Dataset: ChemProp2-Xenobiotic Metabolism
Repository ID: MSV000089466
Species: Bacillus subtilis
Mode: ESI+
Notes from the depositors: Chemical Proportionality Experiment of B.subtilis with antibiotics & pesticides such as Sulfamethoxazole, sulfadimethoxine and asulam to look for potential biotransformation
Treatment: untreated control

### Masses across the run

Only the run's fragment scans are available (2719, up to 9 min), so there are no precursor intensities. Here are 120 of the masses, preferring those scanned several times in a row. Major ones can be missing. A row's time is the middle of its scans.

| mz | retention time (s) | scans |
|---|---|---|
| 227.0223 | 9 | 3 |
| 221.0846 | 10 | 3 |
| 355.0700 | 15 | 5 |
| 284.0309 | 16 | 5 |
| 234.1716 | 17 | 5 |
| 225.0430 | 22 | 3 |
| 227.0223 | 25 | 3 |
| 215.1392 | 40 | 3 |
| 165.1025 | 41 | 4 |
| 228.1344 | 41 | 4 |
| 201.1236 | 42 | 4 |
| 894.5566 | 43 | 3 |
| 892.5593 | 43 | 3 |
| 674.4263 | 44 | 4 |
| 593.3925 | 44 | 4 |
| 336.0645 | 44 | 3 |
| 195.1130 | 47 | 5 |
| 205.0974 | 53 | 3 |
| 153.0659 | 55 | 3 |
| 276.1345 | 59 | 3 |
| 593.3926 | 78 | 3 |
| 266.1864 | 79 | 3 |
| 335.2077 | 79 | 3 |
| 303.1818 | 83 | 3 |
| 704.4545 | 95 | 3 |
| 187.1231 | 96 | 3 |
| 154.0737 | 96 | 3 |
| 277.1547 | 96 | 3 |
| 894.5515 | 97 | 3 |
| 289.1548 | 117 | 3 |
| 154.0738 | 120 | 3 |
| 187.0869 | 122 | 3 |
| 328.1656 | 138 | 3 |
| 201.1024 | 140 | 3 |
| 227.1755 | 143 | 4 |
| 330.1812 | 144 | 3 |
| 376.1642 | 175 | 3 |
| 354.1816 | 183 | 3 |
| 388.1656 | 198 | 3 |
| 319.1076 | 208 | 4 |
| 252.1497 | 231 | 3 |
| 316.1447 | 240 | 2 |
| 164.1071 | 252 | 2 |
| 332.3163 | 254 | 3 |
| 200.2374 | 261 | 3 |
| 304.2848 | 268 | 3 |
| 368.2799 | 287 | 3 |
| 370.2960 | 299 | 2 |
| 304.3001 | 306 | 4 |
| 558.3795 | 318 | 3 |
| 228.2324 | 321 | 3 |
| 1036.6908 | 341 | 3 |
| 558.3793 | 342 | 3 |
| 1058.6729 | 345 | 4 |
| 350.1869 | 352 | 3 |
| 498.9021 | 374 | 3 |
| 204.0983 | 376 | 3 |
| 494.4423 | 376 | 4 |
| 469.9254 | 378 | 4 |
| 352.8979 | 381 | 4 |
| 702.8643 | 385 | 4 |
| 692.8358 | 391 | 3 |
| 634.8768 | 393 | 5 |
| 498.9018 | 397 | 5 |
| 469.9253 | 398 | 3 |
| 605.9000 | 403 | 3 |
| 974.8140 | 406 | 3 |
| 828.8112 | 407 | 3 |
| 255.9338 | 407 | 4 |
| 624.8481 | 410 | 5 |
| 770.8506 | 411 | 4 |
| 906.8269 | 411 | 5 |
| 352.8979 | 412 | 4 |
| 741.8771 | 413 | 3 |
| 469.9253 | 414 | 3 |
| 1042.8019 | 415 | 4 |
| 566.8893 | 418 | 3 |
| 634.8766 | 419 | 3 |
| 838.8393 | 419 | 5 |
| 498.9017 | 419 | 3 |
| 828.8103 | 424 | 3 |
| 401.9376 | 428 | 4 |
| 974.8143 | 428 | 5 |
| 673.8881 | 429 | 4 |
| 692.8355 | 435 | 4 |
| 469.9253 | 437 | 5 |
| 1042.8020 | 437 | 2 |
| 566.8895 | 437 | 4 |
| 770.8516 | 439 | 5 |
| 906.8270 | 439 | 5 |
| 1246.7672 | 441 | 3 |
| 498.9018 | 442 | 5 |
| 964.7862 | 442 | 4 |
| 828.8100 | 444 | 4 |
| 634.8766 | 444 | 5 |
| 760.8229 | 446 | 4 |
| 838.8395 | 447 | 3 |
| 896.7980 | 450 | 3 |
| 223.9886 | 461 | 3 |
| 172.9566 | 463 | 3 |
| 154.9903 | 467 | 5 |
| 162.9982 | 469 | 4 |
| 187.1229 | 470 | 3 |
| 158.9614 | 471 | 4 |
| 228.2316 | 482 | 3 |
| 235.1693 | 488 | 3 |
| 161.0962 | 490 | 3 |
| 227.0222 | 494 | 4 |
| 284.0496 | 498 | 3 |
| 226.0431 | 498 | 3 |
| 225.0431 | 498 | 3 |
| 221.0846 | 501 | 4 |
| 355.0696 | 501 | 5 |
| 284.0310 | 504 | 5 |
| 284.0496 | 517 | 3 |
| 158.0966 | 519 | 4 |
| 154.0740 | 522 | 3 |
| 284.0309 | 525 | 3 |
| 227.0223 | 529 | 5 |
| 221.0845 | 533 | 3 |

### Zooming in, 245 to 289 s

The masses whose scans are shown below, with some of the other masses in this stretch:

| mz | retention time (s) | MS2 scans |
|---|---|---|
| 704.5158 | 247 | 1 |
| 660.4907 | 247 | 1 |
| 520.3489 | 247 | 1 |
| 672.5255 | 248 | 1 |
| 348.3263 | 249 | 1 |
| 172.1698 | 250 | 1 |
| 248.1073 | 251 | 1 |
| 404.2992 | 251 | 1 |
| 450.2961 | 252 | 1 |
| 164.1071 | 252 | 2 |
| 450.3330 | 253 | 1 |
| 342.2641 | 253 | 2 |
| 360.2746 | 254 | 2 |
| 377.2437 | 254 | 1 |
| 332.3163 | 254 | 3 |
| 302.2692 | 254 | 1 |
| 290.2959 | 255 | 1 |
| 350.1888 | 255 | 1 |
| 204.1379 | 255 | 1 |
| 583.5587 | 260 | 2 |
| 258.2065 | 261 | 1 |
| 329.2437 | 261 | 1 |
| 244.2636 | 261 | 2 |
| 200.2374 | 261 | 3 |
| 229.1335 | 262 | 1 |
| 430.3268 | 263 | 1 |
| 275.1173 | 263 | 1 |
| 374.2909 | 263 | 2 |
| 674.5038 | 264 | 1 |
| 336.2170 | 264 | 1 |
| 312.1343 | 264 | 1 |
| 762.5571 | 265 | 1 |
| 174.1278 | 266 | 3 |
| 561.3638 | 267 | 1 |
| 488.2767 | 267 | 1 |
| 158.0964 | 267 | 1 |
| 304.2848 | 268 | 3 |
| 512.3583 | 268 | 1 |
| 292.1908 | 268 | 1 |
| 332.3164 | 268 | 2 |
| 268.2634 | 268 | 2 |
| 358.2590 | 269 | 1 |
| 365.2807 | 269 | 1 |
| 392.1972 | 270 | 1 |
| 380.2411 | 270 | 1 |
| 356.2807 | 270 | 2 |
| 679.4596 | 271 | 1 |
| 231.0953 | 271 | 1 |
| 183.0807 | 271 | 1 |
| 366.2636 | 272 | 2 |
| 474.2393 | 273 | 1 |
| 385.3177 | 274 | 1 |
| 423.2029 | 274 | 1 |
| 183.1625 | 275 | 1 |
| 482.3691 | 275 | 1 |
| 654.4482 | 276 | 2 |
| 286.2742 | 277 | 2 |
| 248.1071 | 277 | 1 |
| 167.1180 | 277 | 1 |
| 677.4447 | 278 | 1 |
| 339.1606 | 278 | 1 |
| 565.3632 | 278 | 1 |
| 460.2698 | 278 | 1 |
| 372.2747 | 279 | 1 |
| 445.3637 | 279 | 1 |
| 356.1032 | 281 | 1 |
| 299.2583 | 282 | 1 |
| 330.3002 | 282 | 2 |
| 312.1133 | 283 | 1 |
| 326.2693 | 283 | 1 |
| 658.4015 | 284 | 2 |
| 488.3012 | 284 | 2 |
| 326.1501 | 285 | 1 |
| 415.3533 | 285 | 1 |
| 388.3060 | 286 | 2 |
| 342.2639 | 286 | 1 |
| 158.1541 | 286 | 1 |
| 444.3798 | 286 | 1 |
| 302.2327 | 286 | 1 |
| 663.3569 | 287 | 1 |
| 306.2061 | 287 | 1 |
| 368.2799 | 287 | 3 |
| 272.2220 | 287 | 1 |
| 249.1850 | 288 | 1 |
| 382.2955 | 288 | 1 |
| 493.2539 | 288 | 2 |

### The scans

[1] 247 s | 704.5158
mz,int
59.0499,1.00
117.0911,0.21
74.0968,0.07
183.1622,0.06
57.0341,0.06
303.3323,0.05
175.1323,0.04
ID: Ion C34H74NO13+, likely [M+NH4]+ of C34H70O13; structure open. (p = 0.76).
Annotated peaks:
  57.0341: C3H5O+
  59.0499: C3H7O+
  117.0911: C6H13O2+

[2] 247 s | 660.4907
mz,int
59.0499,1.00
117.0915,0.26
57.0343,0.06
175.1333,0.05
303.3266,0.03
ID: Tentative composition C32H70NO12+. (p = 0.66).
Annotated peaks:
  57.0343: C3H5O+
  59.0499: C3H7O+
  117.0915: C6H13O2+
  175.1333: C9H19O3+
Ranked candidates for C32H66O12 [M+NH4]+:
  CC(O)COC(C)COC(C)COC(C)COC(C)COC(C)COC(C)COC(C)COC(C)COC(C)COCCO (in silico) 10%
  CCOCC(O)COC(C)COC(C)COC(C)COC(C)COC(C)COC(C)COC(C)COC(C)COC(C)CO 8%
  CC(CO)OCC(C)OCC(C)OCC(C)OCC(C)OCC(C)OCC(C)OCC(C)OCC(C)OCC(C)OCCO (in silico) 4%
  not listed 78%

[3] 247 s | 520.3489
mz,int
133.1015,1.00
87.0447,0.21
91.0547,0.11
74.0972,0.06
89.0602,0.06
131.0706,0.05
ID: Tentative composition C26H50NO9+. (p = 0.68).
Annotated peaks:
  87.0447: C4H7O2+
  89.0602: C4H9O2+
  91.0547: C7H7+
  131.0706: C6H11O3+
  133.1015: C10H13+

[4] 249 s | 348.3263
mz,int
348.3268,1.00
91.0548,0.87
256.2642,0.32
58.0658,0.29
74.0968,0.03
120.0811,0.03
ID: Ion C23H42NO+, likely [M]+ of C23H42NO; structure open. (p = 0.87).
Annotated peaks:
  58.0658: C3H8N+
  91.0548: C7H7+
  256.2642: C16H34NO+ (C7H8 lost)
  348.3268: C23H42NO+ precursor
Ranked candidates for C23H42NO [M]+:
  CCCCCCCCCCCCC(O)C[N+](C)(C)Cc1ccccc1 (in silico) 16%
  not listed 84%

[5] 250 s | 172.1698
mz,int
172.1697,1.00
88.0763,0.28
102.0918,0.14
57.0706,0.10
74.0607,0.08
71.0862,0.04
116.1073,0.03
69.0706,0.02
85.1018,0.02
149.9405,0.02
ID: Likely Decanamide, CCCCCCCCCC(N)=O (C10H21NO, [M+H]+). (p = 0.74). Likely class: Fatty Acyls.
Annotated peaks:
  57.0706: C4H9+ from *CCCC
  69.0706: C5H9+
  71.0862: C5H11+ from *CCCCC
  74.0607: C3H8NO+ (C7H14 lost)
  85.1018: C6H13+ from *CCCCCC
  88.0763: C4H10NO+ from *CCCC(N)=O
  102.0918: C5H12NO+ from *CCCCC(N)=O
  116.1073: C6H14NO+ from *CCCCCC(N)=O
  172.1697: C10H22NO+ precursor
Ranked candidates for C10H21NO [M+H]+:
  Decanamide, CCCCCCCCCC(N)=O 74%
  not listed 26%

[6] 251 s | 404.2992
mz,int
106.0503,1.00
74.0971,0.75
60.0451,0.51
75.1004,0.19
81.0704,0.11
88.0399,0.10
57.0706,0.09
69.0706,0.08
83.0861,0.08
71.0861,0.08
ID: [M+H]+ of C21H41NO6; a weak lead is 2-(9,10-dihydroxyoctadecanoylamino)-3-hydroxypropanoic acid, CCCCCCCCC(O)C(O)CCCCCCCC(=O)NC(CO)C(=O)O or something close to it. (p = 0.52).
Annotated peaks:
  57.0706: C4H9+
  60.0451: C2H6NO+
  69.0706: C5H9+
  71.0861: C5H11+
  74.0971: C4H12N+
  81.0704: C6H9+
  83.0861: C6H11+
  88.0399: C3H6NO2+
  106.0503: C3H8NO3+

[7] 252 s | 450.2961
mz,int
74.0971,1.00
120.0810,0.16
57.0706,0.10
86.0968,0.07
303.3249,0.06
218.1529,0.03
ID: Low-mass fragments fit 120.0810 C8H10N+, 86.0968 C5H12N+.

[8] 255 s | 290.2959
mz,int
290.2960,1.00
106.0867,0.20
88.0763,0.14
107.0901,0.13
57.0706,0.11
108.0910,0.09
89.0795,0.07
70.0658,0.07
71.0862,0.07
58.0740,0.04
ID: Low-mass fragments fit 88.0763 C4H10NO+.

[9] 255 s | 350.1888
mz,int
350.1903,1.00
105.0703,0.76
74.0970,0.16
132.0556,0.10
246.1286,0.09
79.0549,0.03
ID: Low-mass fragments fit 132.0556 C7H6N3+, 105.0703 C8H9+, 74.0970 C4H12N+.

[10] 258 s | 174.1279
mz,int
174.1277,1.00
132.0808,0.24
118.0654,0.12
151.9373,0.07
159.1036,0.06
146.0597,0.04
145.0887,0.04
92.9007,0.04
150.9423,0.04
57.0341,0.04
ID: Likely 2,2,4-Trimethyl-1,2-dihydroquinoline, CC1=CC(C)(C)Nc2ccccc21 (C12H15N, [M+H]+). (p = 0.79).
Annotated peaks:
  118.0654: C8H8N+ (C4H8 lost)
  132.0808: C9H10N+ (C3H6 lost)
  145.0887: C10H11N+•
  174.1277: C12H16N+ precursor
Ranked candidates for C12H15N [M+H]+:
  2,2,4-Trimethyl-1,2-dihydroquinoline, CC1=CC(C)(C)Nc2ccccc21 79%
  not listed 21%

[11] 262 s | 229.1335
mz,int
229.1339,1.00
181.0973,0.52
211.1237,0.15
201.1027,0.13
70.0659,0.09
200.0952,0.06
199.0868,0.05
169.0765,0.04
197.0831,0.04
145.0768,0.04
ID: Tentative composition C14H17N2O+.

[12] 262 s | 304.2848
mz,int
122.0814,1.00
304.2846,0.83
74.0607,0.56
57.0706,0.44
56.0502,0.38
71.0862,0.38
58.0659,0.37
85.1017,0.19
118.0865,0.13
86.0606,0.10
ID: [M+H]+ of C17H37NO3; a weak lead is N,N-bis(2-hydroxyethyl)tridecan-1-amine oxide, CCCCCCCCCCCCC[N+]([O-])(CCO)CCO or something close to it. (p = 0.52).
Annotated peaks:
  56.0502: C3H6N+
  57.0706: C4H9+
  58.0659: C3H8N+
  71.0862: C5H11+
  74.0607: C3H8NO+
  85.1017: C6H13+
  86.0606: C4H8NO+
  118.0865: C5H12NO2+
  122.0814: C4H12NO3+
  304.2846: C17H38NO3+ precursor

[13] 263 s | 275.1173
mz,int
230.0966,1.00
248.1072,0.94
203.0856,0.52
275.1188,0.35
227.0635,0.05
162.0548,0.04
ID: Losses from the precursor: HCN to 248.1072, CH3NO to 230.0966. Candidate ion formulas, none certain: C10H19N4O3S+, score 0.72. The first would be C10H18N4O3S as [M+H]+. If C10H19N4O3S+: fragments: 248.1072 C9H18N3O3S+, 230.0966 C9H16N3O2S+, 203.0856 C8H15N2O2S+.

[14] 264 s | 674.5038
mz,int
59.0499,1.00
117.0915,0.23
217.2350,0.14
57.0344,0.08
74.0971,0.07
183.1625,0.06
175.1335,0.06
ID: Likely PPG (11), CC(O)COC(C)COC(C)COC(C)COC(C)COC(C)COC(C)COC(C)COC(C)COC(C)COC(C)CO (C33H68O12, [M+NH4]+). (p = 0.87). Likely class: Organooxygen compounds.
Annotated peaks:
  57.0344: C3H5O+
  59.0499: C3H7O+
  117.0915: C6H13O2+
  175.1335: C9H19O3+
Ranked candidates for C33H68O12 [M+NH4]+:
  PPG (11), CC(O)COC(C)COC(C)COC(C)COC(C)COC(C)COC(C)COC(C)COC(C)COC(C)COC(C)CO 87%
  not listed 13%

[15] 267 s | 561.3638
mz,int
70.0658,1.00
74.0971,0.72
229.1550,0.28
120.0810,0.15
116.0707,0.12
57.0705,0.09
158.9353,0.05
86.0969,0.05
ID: Low-mass fragments fit 120.0810 C8H10N+, 116.0707 C5H10NO2+, 86.0969 C5H12N+.

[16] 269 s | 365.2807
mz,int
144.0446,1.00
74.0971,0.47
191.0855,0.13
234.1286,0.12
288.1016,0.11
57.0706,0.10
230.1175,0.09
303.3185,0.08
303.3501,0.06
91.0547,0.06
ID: Low-mass fragments fit 91.0547 C7H7+, 74.0971 C4H12N+.

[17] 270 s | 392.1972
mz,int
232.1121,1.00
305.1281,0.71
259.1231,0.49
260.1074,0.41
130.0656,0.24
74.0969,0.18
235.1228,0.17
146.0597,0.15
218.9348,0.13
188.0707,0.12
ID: Ion C23H26N3O3+, likely [M+H]+ of C23H25N3O3; structure open. (p = 0.80).
Annotated peaks:
  74.0969: C4H12N+
  130.0656: C9H8N+
  146.0597: C9H8NO+
  188.0707: C11H10NO2+
  232.1121: C17H14N+
  235.1228: C16H15N2+
  259.1231: C18H15N2+
  260.1074: C18H14NO+

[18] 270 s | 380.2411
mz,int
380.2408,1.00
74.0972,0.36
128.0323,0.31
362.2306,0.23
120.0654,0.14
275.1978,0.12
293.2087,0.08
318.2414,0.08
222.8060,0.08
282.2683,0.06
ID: Tentative composition C19H35NNaO5+. (p = 0.71).
Annotated peaks:
  74.0972: C4H12N+
  120.0654: C4H10NO3+
  128.0323: C3H7NNaO3+
  293.2087: C16H30NaO3+ (C3H5NO2 lost)
  318.2414: C18H33NNaO2+ (CH2O3 lost)
  362.2306: C19H33NNaO4+ (H2O lost)
  380.2408: C19H35NNaO5+ precursor
Ranked candidates for C19H35NO5 [M+Na]+:
  CCCCCCCCCCCCCC(=O)CC(=O)NC(CO)C(=O)O (in silico) 9%
  CCCCCCCC(=O)CCCCCCCC(=O)NC(CO)C(=O)O (in silico) 5%
  N-(2,3-dihydroxypropanoyl)-N-octanoyloctanamide, CCCCCCCC(=O)N(C(=O)CCCCCCC)C(=O)C(O)CO 3%
  not listed 83%

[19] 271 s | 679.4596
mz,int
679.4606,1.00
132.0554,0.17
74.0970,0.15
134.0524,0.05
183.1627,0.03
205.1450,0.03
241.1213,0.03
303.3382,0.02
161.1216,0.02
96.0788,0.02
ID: Tentative composition C33H68NaO12+. Another ion of the same compound would help confirm this.

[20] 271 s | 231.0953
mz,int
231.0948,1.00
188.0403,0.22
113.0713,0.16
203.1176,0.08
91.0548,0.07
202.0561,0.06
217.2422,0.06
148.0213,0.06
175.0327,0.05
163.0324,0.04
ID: Losses from the precursor: C4H8 to 175.0327, C5H8 to 163.0324. Low-mass fragments fit 91.0548 C7H7+.

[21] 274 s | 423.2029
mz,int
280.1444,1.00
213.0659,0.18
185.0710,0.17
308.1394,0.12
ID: [M+H]+ of C23H26N4O4; a weak lead is CC(C)CC(NC(=O)c1cc2c(cn1)[nH]c1ccccc12)C(=O)N1CCCC1C(=O)O or something close to it. (p = 0.65). Likely class: Carboxylic acids and derivatives.
Annotated peaks:
  185.0710: C11H9N2O+
  213.0659: C12H9N2O2+
  280.1444: C17H18N3O+
  308.1394: C18H18N3O2+

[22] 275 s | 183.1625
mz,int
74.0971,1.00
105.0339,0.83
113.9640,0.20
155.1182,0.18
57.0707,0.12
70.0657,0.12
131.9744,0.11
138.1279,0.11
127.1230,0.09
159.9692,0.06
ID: Low-mass fragments fit 138.1279 C9H16N+, 74.0971 C4H12N+, 70.0657 C4H8N+.

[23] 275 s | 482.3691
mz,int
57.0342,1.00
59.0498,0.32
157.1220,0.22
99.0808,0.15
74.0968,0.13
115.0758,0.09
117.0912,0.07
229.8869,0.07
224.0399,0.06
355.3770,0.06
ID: Ion C24H52NO8+, likely [M+NH4]+ of C24H48O8; structure open. (p = 0.84).
Annotated peaks:
  57.0342: C3H5O+
  59.0498: C3H7O+
  99.0808: C6H11O+
  115.0758: C6H11O2+
  117.0912: C6H13O2+
  157.1220: C9H17O2+
Ranked candidates for C24H48O8 [M+NH4]+:
  C=CCOCC(C)OCC(C)OCC(C)OCC(C)OCC(C)OCC(C)OCC(C)O (in silico) 22%
  not listed 78%

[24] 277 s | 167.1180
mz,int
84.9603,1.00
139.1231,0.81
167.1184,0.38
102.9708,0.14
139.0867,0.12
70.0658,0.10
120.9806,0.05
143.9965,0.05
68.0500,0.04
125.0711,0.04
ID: Tentative composition C9H15N2O+.

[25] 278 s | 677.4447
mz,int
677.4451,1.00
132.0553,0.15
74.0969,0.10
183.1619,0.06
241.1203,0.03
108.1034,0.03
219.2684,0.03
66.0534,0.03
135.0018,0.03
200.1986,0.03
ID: Tentative composition C33H66NaO12+. Another ion of the same compound would help confirm this.

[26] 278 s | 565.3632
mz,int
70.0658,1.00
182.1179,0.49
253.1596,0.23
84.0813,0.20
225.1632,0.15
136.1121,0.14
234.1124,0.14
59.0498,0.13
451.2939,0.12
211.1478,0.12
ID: Low-mass fragments fit 136.1121 C9H14N+, 84.0813 C5H10N+.

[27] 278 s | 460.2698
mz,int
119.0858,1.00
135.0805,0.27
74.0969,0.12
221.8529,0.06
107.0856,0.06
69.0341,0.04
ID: Candidate ion formulas, none certain: C26H38NO6+, score 0.84. If C26H38NO6+: fragments: 135.0805 C9H11O+, 119.0858 C9H11+, 107.0856 C8H11+, 74.0969 C4H12N+, 69.0341 C4H5O+. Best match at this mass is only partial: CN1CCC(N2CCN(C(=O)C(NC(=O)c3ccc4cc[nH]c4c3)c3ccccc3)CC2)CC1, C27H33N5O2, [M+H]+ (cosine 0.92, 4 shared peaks).

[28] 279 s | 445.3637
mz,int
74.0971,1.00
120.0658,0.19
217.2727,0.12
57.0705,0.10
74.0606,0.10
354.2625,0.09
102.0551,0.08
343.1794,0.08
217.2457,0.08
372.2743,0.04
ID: Candidate ion formulas, none certain: C24H49N2O5+, score 0.61. If C24H49N2O5+: fragment formulas: 372.2743 C20H38NO5+, 120.0658 C4H10NO3+, 102.0551 C4H8NO2+, 74.0971 C4H12N+, 74.0606 C3H8NO+, 57.0705 C4H9+.

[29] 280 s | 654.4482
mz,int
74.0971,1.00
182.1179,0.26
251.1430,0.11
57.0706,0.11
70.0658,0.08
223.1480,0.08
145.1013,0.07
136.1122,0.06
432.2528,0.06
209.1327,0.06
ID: Low-mass fragments fit 145.1013 C11H13+, 136.1122 C9H14N+, 74.0971 C4H12N+, 70.0658 C4H8N+. Candidate ion formulas, none certain: C38H60N3O6+, score 0.29.

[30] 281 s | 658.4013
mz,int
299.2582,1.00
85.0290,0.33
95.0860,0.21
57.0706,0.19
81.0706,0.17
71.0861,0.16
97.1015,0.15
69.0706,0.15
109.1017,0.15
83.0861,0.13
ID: Tentative composition C30H60NO14+.
Annotated peaks:
  57.0706: C4H9+
  69.0706: C5H9+
  71.0861: C5H11+
  81.0706: C6H9+
  83.0861: C6H11+
  85.0290: C4H5O2+
  95.0860: C7H11+
  97.1015: C7H13+
  109.1017: C8H13+
  299.2582: C18H35O3+

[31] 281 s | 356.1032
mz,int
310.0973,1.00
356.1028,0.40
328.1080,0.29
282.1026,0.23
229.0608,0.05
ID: Likely Pityriacitrin B, O=C(O)c1cc2c([nH]c3ccccc32)c(C(=O)c2c[nH]c3ccccc23)n1 (C21H13N3O3, [M+H]+). (p = 0.74). Likely class: Harmala alkaloids.
Annotated peaks:
  229.0608: C12H9N2O3+
  282.1026: C19H12N3+ (C2H2O3 lost)
  310.0973: C20H12N3O+ (CH2O2 lost)
  328.1080: C20H14N3O2+ (CO lost)
  356.1028: C21H14N3O3+ precursor
Ranked candidates for C21H13N3O3 [M+H]+:
  Pityriacitrin B, O=C(O)c1cc2c([nH]c3ccccc32)c(C(=O)c2c[nH]c3ccccc23)n1 74%
  not listed 26%

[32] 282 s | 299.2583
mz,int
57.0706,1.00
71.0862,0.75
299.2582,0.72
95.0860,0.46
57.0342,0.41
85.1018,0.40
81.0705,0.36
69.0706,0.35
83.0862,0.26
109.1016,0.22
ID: A weak lead: MG 15:0, C18H36O4, [M+H-H2O]+. (p = 0.52).
Annotated peaks:
  57.0342: C3H5O+
  57.0706: C4H9+
  69.0706: C5H9+
  71.0862: C5H11+
  81.0705: C6H9+
  83.0862: C6H11+
  85.1018: C6H13+
  95.0860: C7H11+
  109.1016: C8H13+
  299.2582: C18H35O3+ precursor

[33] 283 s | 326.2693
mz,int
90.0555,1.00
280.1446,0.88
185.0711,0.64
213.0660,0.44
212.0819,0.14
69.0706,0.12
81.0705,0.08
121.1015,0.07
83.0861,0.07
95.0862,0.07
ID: A weak lead: FA 16:1 amide of alanine, C19H35NO3, [M+H]+. Some main peaks are unassigned, so the spectrum may be mixed.

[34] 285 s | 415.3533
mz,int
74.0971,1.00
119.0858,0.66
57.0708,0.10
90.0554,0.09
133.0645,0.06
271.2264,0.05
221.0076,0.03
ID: Low-mass fragments fit 119.0858 C9H11+, 90.0554 C3H8NO2+.

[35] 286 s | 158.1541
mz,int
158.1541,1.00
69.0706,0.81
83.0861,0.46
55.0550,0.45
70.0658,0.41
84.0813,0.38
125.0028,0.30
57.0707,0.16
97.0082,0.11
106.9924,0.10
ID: Ion C9H20NO+, likely [M+H]+ of C9H19NO; structure open. (p = 0.76).
Annotated peaks:
  55.0550: C4H7+
  57.0707: C4H9+
  69.0706: C5H9+ (C4H11NO lost)
  70.0658: C4H8N+ (C5H12O lost)
  83.0861: C6H11+ (C3H9NO lost)
  84.0813: C5H10N+ (C4H10O lost)
  158.1541: C9H20NO+ precursor

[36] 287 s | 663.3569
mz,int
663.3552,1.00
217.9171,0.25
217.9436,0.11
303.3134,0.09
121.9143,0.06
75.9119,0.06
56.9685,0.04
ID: Ion formula C30H56NaO14+; adduct and structure open. Another ion of the same compound would help confirm this.

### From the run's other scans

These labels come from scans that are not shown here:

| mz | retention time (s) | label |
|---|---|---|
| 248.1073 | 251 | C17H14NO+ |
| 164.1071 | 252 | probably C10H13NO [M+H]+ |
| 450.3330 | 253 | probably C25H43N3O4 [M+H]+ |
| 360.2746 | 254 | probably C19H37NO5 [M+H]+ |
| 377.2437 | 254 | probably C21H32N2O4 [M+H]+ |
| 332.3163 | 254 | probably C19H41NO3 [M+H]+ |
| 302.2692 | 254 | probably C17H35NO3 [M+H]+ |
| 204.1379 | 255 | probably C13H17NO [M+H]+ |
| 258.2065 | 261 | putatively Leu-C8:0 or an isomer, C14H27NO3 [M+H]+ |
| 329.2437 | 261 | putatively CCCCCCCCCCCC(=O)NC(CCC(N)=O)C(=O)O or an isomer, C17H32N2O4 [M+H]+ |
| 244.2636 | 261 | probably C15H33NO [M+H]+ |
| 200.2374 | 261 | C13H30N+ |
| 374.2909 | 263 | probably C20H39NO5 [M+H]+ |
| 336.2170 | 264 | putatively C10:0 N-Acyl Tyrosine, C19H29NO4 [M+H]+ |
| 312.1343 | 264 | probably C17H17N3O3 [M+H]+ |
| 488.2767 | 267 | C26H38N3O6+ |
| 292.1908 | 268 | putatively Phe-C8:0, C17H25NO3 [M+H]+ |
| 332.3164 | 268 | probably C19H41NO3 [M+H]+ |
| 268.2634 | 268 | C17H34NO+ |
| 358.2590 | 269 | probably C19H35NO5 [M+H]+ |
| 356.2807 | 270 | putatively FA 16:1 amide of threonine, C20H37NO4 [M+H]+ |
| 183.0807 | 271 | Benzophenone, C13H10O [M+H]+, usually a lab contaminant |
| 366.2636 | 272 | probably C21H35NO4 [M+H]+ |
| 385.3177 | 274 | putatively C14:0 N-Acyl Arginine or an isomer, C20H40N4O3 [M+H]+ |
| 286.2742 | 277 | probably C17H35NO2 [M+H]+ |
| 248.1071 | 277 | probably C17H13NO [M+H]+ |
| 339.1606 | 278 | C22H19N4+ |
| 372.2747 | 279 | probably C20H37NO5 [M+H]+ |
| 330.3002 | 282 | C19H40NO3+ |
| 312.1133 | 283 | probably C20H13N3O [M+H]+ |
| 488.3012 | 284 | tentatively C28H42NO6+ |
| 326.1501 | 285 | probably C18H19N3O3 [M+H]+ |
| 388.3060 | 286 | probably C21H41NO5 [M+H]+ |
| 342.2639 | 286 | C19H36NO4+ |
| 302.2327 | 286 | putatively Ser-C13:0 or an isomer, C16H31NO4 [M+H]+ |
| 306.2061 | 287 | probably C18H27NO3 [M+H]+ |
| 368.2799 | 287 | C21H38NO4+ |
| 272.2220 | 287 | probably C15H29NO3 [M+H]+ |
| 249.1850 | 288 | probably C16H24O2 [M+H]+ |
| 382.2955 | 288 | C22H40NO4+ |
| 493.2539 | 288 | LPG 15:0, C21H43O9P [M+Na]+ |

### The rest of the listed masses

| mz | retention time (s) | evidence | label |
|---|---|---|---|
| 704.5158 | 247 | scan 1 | probably C34H70O13 [M+NH4]+ |
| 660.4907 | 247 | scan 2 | tentatively C32H70NO12+ |
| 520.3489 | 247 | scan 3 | tentatively C26H50NO9+ |
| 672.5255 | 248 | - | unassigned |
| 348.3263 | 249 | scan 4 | probably C23H42NO [M]+ |
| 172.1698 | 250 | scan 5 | likely Decanamide, C10H21NO [M+H]+ |
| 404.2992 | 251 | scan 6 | tentatively 2-(9,10-dihydroxyoctadecanoylamino)-3-hydroxypropanoic acid or an isomer, C21H41NO6 [M+H]+ |
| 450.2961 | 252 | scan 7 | unassigned |
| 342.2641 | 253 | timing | probably [M+H-H2O]+ of the molecule that gives 360.2746 (C19H37NO5) |
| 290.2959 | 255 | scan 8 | unassigned |
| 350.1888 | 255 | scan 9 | unassigned |
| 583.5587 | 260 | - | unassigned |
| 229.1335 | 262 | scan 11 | tentatively C14H17N2O+ |
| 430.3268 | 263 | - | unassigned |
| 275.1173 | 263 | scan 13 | unassigned |
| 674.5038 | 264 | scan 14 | likely PPG (11), C33H68O12 [M+NH4]+, usually a lab contaminant |
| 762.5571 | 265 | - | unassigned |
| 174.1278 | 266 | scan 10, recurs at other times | likely 2,2,4-Trimethyl-1,2-dihydroquinoline, C12H15N [M+H]+, usually a lab contaminant (perhaps background, or a peak's tail) |
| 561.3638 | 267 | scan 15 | unassigned |
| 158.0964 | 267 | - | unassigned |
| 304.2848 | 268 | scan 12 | tentatively N,N-bis(2-hydroxyethyl)tridecan-1-amine oxide or an isomer, C17H37NO3 [M+H]+, usually a lab contaminant |
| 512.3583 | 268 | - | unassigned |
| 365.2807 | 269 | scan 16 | unassigned |
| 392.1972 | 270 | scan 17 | probably C23H25N3O3 [M+H]+ |
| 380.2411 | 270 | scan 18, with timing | probably [M+Na]+ of the molecule that gives 358.2590 (C19H35NO5) |
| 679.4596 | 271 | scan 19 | tentatively C33H68NaO12+ |
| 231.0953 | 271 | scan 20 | unassigned |
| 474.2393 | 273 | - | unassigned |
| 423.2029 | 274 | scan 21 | tentatively CC(C)CC(NC(=O)c1cc2c(cn1)[nH]c1ccccc12)C(=O)N1CCCC1C(=O)O or an isomer, C23H26N4O4 [M+H]+ |
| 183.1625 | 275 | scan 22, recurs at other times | unassigned (perhaps background, or a peak's tail) |
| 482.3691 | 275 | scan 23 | probably C24H48O8 [M+NH4]+ |
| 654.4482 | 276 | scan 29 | unassigned |
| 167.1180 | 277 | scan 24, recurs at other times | tentatively C9H15N2O+ (perhaps background, or a peak's tail) |
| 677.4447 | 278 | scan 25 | tentatively C33H66NaO12+ |
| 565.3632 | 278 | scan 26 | unassigned |
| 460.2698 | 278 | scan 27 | unassigned |
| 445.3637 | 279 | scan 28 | unassigned |
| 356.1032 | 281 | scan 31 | likely Pityriacitrin B, C21H13N3O3 [M+H]+ |
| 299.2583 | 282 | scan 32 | tentatively MG 15:0, C18H36O4 [M+H-H2O]+ |
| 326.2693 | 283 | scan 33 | tentatively FA 16:1 amide of alanine, C19H35NO3 [M+H]+ (the spectrum may be mixed) |
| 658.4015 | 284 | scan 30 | tentatively C30H60NO14+ |
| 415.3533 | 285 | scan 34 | unassigned |
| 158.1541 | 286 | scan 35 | probably C9H19NO [M+H]+ |
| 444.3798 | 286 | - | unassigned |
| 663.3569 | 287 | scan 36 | probably C30H56NaO14+ |

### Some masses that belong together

- At 254 s, 2 masses probably come from one molecule, C19H37NO5: 360.2746 [M+H]+ and 342.2641 [M+H-H2O]+.
- At 269 s, 2 masses probably come from one molecule, C19H35NO5: 358.2590 [M+H]+ and 380.2411 [M+Na]+.